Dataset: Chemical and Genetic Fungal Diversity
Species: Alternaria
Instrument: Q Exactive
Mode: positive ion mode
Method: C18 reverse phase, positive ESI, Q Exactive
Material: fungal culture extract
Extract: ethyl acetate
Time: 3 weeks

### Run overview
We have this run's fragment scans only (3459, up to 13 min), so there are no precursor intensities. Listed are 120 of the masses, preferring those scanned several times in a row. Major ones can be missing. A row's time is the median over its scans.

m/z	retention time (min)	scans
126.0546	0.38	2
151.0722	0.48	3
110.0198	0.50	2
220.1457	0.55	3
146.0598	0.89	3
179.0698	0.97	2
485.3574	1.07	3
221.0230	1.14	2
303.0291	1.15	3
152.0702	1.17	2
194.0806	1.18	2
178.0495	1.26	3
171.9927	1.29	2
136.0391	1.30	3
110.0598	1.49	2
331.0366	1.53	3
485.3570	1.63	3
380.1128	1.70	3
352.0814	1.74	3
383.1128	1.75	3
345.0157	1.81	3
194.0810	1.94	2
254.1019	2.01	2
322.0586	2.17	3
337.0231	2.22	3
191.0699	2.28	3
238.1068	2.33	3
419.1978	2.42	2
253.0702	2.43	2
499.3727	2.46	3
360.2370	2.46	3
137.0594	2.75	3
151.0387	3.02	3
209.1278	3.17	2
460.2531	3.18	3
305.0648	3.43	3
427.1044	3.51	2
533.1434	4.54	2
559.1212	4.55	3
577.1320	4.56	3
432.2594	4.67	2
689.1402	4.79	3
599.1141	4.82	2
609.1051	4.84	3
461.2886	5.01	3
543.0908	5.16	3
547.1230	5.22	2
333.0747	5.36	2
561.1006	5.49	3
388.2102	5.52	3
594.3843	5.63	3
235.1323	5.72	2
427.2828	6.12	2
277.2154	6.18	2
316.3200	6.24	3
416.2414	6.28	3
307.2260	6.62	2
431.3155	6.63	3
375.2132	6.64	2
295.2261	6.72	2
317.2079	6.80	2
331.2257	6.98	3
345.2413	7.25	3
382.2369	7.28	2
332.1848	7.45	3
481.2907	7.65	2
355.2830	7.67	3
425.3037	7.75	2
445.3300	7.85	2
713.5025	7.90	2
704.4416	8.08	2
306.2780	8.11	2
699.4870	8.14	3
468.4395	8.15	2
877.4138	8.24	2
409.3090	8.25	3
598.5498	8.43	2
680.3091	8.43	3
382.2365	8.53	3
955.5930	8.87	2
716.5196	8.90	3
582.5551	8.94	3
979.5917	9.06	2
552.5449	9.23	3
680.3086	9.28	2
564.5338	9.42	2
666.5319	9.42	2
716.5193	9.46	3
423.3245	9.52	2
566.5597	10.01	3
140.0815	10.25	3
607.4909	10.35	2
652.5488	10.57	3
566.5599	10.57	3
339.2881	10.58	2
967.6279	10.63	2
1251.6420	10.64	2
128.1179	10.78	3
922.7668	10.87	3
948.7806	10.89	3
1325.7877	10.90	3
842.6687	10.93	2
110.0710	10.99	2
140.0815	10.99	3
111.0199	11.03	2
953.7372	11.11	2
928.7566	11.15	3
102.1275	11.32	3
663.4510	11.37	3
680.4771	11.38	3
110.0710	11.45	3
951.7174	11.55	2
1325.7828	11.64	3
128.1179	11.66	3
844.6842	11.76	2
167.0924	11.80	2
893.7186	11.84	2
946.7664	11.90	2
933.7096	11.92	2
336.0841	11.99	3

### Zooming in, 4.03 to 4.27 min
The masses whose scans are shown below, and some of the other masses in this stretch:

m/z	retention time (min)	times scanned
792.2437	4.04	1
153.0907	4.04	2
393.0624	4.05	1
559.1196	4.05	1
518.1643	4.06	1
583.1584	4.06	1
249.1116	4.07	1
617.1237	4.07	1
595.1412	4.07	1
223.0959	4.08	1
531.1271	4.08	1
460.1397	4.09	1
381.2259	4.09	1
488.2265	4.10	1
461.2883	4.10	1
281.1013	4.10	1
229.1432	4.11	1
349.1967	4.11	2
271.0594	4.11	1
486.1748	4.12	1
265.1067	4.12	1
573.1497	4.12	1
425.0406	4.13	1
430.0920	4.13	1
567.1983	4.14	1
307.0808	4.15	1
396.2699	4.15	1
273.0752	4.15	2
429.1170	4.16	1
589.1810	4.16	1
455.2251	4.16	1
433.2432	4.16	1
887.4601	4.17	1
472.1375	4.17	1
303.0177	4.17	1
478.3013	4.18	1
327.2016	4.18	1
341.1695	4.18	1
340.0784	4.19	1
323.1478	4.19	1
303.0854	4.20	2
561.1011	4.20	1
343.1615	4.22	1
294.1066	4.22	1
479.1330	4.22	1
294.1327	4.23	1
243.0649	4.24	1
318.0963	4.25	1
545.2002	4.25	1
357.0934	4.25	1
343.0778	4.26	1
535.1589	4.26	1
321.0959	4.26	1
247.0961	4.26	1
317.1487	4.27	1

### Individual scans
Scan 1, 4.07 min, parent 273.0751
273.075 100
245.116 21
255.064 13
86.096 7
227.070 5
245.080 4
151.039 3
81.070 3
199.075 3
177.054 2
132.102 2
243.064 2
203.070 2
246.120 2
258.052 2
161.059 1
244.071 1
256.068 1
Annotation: Mass differences fit H2O to 255.064, CO to 245.080, CH2O2 to 227.070, C2H2O3 to 199.075. Low-mass fragments fit 132.102 C6H14NO2+, 86.096 C5H12N+, 81.070 C6H9+. Commonly read as 86.096 (leucine or isoleucine immonium), though other structures fit.

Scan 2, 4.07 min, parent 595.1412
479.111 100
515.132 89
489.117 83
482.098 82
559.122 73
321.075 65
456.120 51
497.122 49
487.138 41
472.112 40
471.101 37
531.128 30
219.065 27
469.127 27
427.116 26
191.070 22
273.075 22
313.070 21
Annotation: C30H27O13+; most likely C30H26O13 as [M+H]+. No structure assigned.
Assigned peaks: 191.070 C11H11O3+; 219.065 C12H11O4+; 273.075 C15H13O5+; 313.070 C17H13O6+; 321.075 C19H13O5+; 427.116 C26H19O6+; 456.120 C27H20O7+•; 469.127 C28H21O7+; 479.111 C29H19O7+; 482.098 C28H18O8+•; 487.138 C28H23O8+; 489.117 C27H21O9+; 497.122 C29H21O8+; 515.132 C29H23O9+ (CH4O4 lost); 531.128 C29H23O10+ (CH2O2 + H2O lost); 559.122 C30H23O11+ (2 H2O lost)

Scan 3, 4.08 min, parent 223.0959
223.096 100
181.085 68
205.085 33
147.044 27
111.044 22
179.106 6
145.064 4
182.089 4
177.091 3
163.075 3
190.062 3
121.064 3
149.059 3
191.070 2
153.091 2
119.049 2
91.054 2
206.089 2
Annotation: Ion formula C12H15O4+; adduct and structure open.
Assigned peaks: 111.044 C6H7O2+; 121.064 C8H9O+; 145.064 C10H9O+ (C2H6O3 lost); 147.044 C9H7O2+ (C3H8O2 lost); 163.075 C10H11O2+ (C2H4O2 lost); 177.091 C11H13O2+ (CH2O2 lost); 179.106 C11H15O2+ (CO2 lost); 181.085 C10H13O3+ (C2H2O lost); 205.085 C12H13O3+ (H2O lost); 223.096 C12H15O4+ precursor

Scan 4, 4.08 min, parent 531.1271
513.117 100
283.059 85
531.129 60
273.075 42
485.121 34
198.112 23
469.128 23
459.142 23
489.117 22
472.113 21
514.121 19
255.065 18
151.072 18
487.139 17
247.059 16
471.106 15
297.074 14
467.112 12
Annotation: Ion formula C29H23O10+; adduct and structure open.
Assigned peaks: 247.059 C13H11O5+; 255.065 C15H11O4+; 273.075 C15H13O5+; 283.059 C16H11O5+; 297.074 C17H13O5+; 459.142 C27H23O7+ (C2O3 lost); 467.112 C28H19O7+ (CH2O2 + H2O lost); 469.128 C28H21O7+ (CH2O3 lost); 471.106 C27H19O8+ (C2H4O2 lost); 472.113 C27H20O8+•; 485.121 C28H21O8+ (CH2O2 lost); 487.139 C28H23O8+ (CO2 lost); 489.117 C27H21O9+ (C2H2O lost); 513.117 C29H21O9+ (H2O lost); 531.129 C29H23O10+ precursor

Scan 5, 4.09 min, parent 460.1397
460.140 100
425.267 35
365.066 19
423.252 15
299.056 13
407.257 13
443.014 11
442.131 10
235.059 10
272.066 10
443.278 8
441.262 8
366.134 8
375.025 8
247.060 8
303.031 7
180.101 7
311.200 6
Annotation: Unknown.

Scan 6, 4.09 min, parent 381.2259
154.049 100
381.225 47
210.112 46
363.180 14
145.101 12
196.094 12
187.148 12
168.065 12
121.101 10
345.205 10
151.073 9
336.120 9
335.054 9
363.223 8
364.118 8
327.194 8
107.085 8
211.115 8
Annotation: Ion formula C21H33O6+; adduct and structure open. This scan alone may not settle the call.

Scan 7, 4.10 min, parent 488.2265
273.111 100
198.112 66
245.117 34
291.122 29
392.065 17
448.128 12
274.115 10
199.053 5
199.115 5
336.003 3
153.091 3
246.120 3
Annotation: Tentative composition C26H34NO8+.
Assigned peaks: 198.112 C10H16NO3+; 245.117 C15H17O3+; 273.111 C16H17O4+; 291.122 C16H19O5+

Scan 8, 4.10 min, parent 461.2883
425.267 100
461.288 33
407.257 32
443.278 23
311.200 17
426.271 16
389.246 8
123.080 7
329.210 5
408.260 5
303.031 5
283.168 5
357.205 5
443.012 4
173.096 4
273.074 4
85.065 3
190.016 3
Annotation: Ion formula C27H41O6+; adduct and structure open. Class: Steroids and steroid derivatives.
Assigned peaks: 123.080 C8H11O+; 173.096 C12H13O+; 283.168 C19H23O2+; 311.200 C21H27O2+; 329.210 C21H29O3+; 357.205 C22H29O4+; 389.246 C27H33O2+; 407.257 C27H35O3+ (3 H2O lost); 425.267 C27H37O4+ (2 H2O lost); 443.278 C27H39O5+ (H2O lost); 461.288 C27H41O6+ precursor

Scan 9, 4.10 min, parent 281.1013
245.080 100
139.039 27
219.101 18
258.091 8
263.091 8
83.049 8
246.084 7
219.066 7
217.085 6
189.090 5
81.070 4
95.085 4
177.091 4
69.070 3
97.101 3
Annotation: C14H17O6+; most likely C14H16O6 as [M+H]+. No structure assigned.
Assigned peaks: 83.049 C5H7O+; 139.039 C7H7O3+; 189.090 C12H13O2+ (C2H4O4 lost); 217.085 C13H13O3+ (CH2O2 + H2O lost); 219.101 C13H15O3+ (CH2O3 lost); 245.080 C14H13O4+ (2 H2O lost); 263.091 C14H15O5+ (H2O lost)

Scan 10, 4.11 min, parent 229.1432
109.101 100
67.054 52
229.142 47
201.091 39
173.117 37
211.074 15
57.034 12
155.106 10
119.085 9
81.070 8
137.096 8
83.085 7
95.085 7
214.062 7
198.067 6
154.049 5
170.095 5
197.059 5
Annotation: C12H21O4+; most likely C12H20O4 as [M+H]+. No structure assigned.
Assigned peaks: 57.034 C3H5O+; 67.054 C5H7+; 81.070 C6H9+; 83.085 C6H11+; 95.085 C7H11+; 109.101 C8H13+; 119.085 C9H11+; 137.096 C9H13O+ (C3H8O3 lost); 155.106 C9H15O2+ (C3H6O2 lost); 173.117 C9H17O3+ (C3H4O lost); 229.142 C12H21O4+ precursor

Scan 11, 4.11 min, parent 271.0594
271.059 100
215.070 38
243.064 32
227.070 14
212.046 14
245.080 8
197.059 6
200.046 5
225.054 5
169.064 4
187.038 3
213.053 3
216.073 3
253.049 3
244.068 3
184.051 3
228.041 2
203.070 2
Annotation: Ion formula C15H11O5+; adduct and structure open.
Assigned peaks: 169.064 C12H9O+; 187.038 C11H7O3+ (C4H4O2 lost); 197.059 C13H9O2+ (C2H2O3 lost); 200.046 C12H8O3+•; 212.046 C13H8O3+•; 215.070 C13H11O3+ (C2O2 lost); 225.054 C14H9O3+ (CH2O2 lost); 227.070 C14H11O3+ (CO2 lost); 243.064 C14H11O4+ (CO lost); 253.049 C15H9O4+ (H2O lost); 271.059 C15H11O5+ precursor

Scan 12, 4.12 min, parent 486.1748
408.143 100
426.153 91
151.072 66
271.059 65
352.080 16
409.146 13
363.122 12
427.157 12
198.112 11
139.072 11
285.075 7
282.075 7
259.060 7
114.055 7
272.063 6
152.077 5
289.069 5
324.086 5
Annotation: Mass differences fit C2H4O2 to 426.153. Low-mass fragments fit 114.055 C5H8NO2+.

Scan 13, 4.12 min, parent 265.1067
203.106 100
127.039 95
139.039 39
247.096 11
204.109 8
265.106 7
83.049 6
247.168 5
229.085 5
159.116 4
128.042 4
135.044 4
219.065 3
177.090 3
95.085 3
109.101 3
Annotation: Ion formula C14H17O5+; adduct and structure open.
Assigned peaks: 83.049 C5H7O+; 127.039 C6H7O3+; 139.039 C7H7O3+; 159.116 C12H15+; 203.106 C13H15O2+ (CH2O3 lost); 229.085 C14H13O3+ (2 H2O lost); 247.096 C14H15O4+ (H2O lost); 265.106 C14H17O5+ precursor

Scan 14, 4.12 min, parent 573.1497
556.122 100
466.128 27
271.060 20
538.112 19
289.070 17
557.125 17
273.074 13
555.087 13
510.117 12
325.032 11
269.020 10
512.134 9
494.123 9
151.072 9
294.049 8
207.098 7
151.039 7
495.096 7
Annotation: C30H25N2O10+; most likely C30H21NO10 as [M+NH4]+. No structure assigned.
Assigned peaks: 151.039 C8H7O3+; 271.060 C15H11O5+; 273.074 C15H13O5+; 289.070 C15H13O6+; 466.128 C28H20NO6+; 494.123 C29H20NO7+ (CH5NO3 lost); 510.117 C29H20NO8+ (CH5NO2 lost); 512.134 C29H22NO8+ (CH3NO2 lost); 538.112 C30H20NO9+ (H2O + NH3 lost); 556.122 C30H22NO10+ (NH3 lost)

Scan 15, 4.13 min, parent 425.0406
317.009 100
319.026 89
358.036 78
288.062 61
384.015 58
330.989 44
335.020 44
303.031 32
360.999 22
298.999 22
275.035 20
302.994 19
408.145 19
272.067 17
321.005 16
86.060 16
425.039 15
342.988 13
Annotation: Low-mass fragments fit 86.060 C4H8NO+.

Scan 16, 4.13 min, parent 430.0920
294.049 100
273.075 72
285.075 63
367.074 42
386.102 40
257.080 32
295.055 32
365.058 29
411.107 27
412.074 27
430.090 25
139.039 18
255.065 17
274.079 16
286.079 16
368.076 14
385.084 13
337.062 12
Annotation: Tentative composition C19H21NNaO7S+. This ion alone may not settle the call.
Assigned peaks: 139.039 C7H7O3+; 294.049 C15H11NaO5+•; 386.102 C18H21NNaO5S+ (CO2 lost); 430.090 C19H21NNaO7S+ precursor

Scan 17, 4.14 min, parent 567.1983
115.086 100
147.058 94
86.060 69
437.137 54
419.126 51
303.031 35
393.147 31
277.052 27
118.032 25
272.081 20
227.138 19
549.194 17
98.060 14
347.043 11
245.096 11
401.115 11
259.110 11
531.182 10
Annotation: Tentative composition C26H35N2O10S+.
Assigned peaks: 86.060 C4H8NO+; 98.060 C5H8NO+; 115.086 C5H11N2O+; 118.032 C4H8NOS+; 147.058 C5H11N2OS+; 227.138 C11H19N2O3+; 272.081 C11H16N2O4S+•; 277.052 C14H13O4S+; 303.031 C15H11O5S+; 347.043 C13H15O9S+; 393.147 C19H25N2O5S+; 401.115 C20H21N2O5S+; 419.126 C20H23N2O6S+; 437.137 C20H25N2O7S+

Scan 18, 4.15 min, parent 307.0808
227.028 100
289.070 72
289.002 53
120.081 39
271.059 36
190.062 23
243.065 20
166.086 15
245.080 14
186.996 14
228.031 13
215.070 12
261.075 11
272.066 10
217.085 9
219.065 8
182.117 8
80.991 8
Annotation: Mass differences fit H2O to 289.070, 2 H2O to 271.059, CH2O2 to 261.075, CH2O2 + H2O to 243.065. Low-mass fragments fit 120.081 C8H10N+. Commonly read as 120.081 (phenylalanine immonium), though other structures fit.

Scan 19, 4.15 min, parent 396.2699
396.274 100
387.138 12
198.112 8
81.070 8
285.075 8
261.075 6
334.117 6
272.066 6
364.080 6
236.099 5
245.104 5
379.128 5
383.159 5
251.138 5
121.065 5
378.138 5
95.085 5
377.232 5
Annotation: Low-mass fragments fit 121.065 C8H9O+, 95.085 C7H11+, 81.070 C6H9+.

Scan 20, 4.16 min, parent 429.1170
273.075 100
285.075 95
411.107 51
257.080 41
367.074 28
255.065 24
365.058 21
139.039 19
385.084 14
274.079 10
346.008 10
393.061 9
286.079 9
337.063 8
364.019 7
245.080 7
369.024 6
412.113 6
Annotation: C22H21O9+; most likely C22H20O9 as [M+H]+. No structure assigned.
Assigned peaks: 139.039 C7H7O3+; 245.080 C14H13O4+; 255.065 C15H11O4+; 257.080 C15H13O4+; 273.075 C15H13O5+; 285.075 C16H13O5+; 411.107 C22H19O8+ (H2O lost)

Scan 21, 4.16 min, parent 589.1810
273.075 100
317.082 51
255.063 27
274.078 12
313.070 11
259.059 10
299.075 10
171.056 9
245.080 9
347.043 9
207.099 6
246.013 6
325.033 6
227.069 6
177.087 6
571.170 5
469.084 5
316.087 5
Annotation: Tentative composition C26H34N2NaO10S+. This ion alone may not settle the call.
Assigned peaks: 207.099 C10H16NaO3+; 255.063 C7H15N2O6S+; 299.075 C13H15O8+; 317.082 C15H18NaO4S+; 347.043 C13H15O9S+; 571.170 C26H32N2NaO9S+ (H2O lost)

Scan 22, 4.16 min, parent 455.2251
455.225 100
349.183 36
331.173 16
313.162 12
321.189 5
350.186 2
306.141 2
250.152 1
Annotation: [M+Na]+ of C22H32N4O5; a weak lead is CC(C)CC1NC(=O)C(C)N(C)C(=O)CNC(=O)C(C(O)c2ccccc2)N(C)C1=O or something close to it.
Assigned peaks: 306.141 C13H21N3NaO4+; 313.162 C15H22N4NaO2+; 321.189 C14H26N4NaO3+; 331.173 C15H24N4NaO3+; 349.183 C15H26N4NaO4+; 455.225 C22H32N4NaO5+ precursor

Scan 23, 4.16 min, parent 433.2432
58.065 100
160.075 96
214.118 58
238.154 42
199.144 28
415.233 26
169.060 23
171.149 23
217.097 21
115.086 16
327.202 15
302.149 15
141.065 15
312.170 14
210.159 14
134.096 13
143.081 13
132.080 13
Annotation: Elutes with scan 22, and the two masses fit one molecule, C22H32N4O5, as [M+Na]+ there and [M+H]+ here. [M+H]+ of C22H32N4O5; a weak lead is CC(C)CC1NC(=O)C(C)N(C)C(=O)CNC(=O)C(C(O)c2ccccc2)N(C)C1=O or something close to it. Class: Carboxylic acids and derivatives.
Assigned peaks: 58.065 C3H8N+; 115.086 C5H11N2O+; 132.080 C9H10N+; 134.096 C9H12N+; 141.065 C6H9N2O2+; 143.081 C6H11N2O2+; 160.075 C10H10NO+; 169.060 C7H9N2O3+; 171.149 C9H19N2O+; 199.144 C10H19N2O2+; 210.159 C11H20N3O+; 214.118 C9H16N3O3+; 217.097 C12H13N2O2+; 238.154 C12H20N3O2+; 302.149 C16H20N3O3+; 312.170 C18H22N3O2+; 327.202 C15H27N4O4+; 415.233 C22H31N4O4+ (H2O lost)

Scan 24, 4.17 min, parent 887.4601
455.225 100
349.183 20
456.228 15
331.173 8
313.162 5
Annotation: Appears at about the same time as scan 22, and together they fit one molecule, C22H32N4O5, as [M+Na]+ there and [2M+Na]+ here. [2M+Na]+ of C22H32N4O5; a weak lead is CC(C)CC1NC(=O)C(C)N(C)C(=O)CNC(=O)C(C(O)c2ccccc2)N(C)C1=O or something close to it. Class: Carboxylic acids and derivatives. This ion alone may not settle the call.

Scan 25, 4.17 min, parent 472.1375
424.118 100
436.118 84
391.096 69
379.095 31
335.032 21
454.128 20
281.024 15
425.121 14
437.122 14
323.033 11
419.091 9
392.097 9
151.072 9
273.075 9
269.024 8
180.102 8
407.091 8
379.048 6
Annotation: Mass differences fit H2O to 454.128, 2 H2O to 436.118.

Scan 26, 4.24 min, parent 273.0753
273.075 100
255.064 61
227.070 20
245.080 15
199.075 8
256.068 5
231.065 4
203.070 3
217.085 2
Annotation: Ion formula C15H13O5+; adduct and structure open.
Assigned peaks: 199.075 C13H11O2+ (C2H2O3 lost); 203.070 C12H11O3+ (C3H2O2 lost); 227.070 C14H11O3+ (CH2O2 lost); 231.065 C13H11O4+ (C2H2O lost); 245.080 C14H13O4+ (CO lost); 255.064 C15H11O4+ (H2O lost); 273.075 C15H13O5+ precursor

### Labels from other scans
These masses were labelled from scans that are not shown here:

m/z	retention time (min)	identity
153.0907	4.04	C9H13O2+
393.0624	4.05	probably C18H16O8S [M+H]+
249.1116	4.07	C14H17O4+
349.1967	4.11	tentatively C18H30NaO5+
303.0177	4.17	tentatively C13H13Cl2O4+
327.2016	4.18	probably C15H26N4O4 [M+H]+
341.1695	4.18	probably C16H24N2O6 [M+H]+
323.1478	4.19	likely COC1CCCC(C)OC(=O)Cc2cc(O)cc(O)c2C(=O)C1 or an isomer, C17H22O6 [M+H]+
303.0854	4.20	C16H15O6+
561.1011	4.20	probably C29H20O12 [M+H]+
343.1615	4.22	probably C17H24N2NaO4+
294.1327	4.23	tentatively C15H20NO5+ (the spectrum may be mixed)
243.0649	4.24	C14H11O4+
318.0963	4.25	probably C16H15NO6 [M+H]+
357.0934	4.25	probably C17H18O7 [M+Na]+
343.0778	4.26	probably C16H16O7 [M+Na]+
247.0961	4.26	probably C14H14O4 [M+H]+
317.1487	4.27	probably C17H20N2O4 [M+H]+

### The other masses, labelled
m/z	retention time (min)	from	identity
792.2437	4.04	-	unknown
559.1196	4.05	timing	probably [M+H-2H2O]+ of the molecule that gives 595.1412 (C30H26O13)
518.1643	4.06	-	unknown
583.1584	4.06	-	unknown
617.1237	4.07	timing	probably [M+Na]+ of the molecule that gives 595.1412 (C30H26O13)
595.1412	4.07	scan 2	probably C30H26O13 [M+H]+
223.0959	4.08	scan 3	C12H15O4+
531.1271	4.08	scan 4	C29H23O10+
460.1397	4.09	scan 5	unknown
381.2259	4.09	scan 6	probably C21H33O6+
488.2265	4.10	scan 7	tentatively C26H34NO8+
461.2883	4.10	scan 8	C27H41O6+
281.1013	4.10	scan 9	probably C14H16O6 [M+H]+
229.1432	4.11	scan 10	probably C12H20O4 [M+H]+
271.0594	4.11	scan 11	C15H11O5+
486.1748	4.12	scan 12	unknown
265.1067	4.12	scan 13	C14H17O5+
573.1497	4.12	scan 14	probably C30H21NO10 [M+NH4]+
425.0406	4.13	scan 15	unknown
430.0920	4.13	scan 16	tentatively C19H21NNaO7S+
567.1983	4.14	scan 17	tentatively C26H35N2O10S+
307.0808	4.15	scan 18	unknown
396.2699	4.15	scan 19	unknown
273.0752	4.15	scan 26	C15H13O5+
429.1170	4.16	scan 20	probably C22H20O9 [M+H]+
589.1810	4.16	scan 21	tentatively C26H34N2NaO10S+
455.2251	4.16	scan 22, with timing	probably [M+Na]+ of the molecule that gives 433.2432 (C22H32N4O5)
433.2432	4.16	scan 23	tentatively CC(C)CC1NC(=O)C(C)N(C)C(=O)CNC(=O)C(C(O)c2ccccc2)N(C)C1=O or an isomer, C22H32N4O5 [M+H]+
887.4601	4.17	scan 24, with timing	probably [2M+Na]+ of the molecule that gives 433.2432 (C22H32N4O5)
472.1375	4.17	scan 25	unknown
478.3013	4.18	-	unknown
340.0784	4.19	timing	probably [M+Na]+ of the molecule that gives 318.0963 (C16H15NO6)
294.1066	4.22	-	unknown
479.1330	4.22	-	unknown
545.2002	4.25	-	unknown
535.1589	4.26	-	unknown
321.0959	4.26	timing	probably [M+H]+ of the molecule that gives 343.0778 (C16H16O7)

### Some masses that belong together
- At 4.07 min, 3 masses probably come from one molecule, C30H26O13: 595.1412 [M+H]+, 617.1237 [M+Na]+ and 559.1196 [M+H-2H2O]+.
- At 4.16 min, 3 masses probably come from one molecule, tentatively CC(C)CC1NC(=O)C(C)N(C)C(=O)CNC(=O)C(C(O)c2ccccc2)N(C)C1=O or an isomer (C22H32N4O5): 433.2432 [M+H]+, 455.2251 [M+Na]+ and 887.4601 [2M+Na]+.
- At 4.25 min, 2 masses probably come from one molecule, C16H15NO6: 318.0963 [M+H]+ and 340.0784 [M+Na]+.
- At 4.26 min, 2 masses probably come from one molecule, C16H16O7: 343.0778 [M+Na]+ and 321.0959 [M+H]+.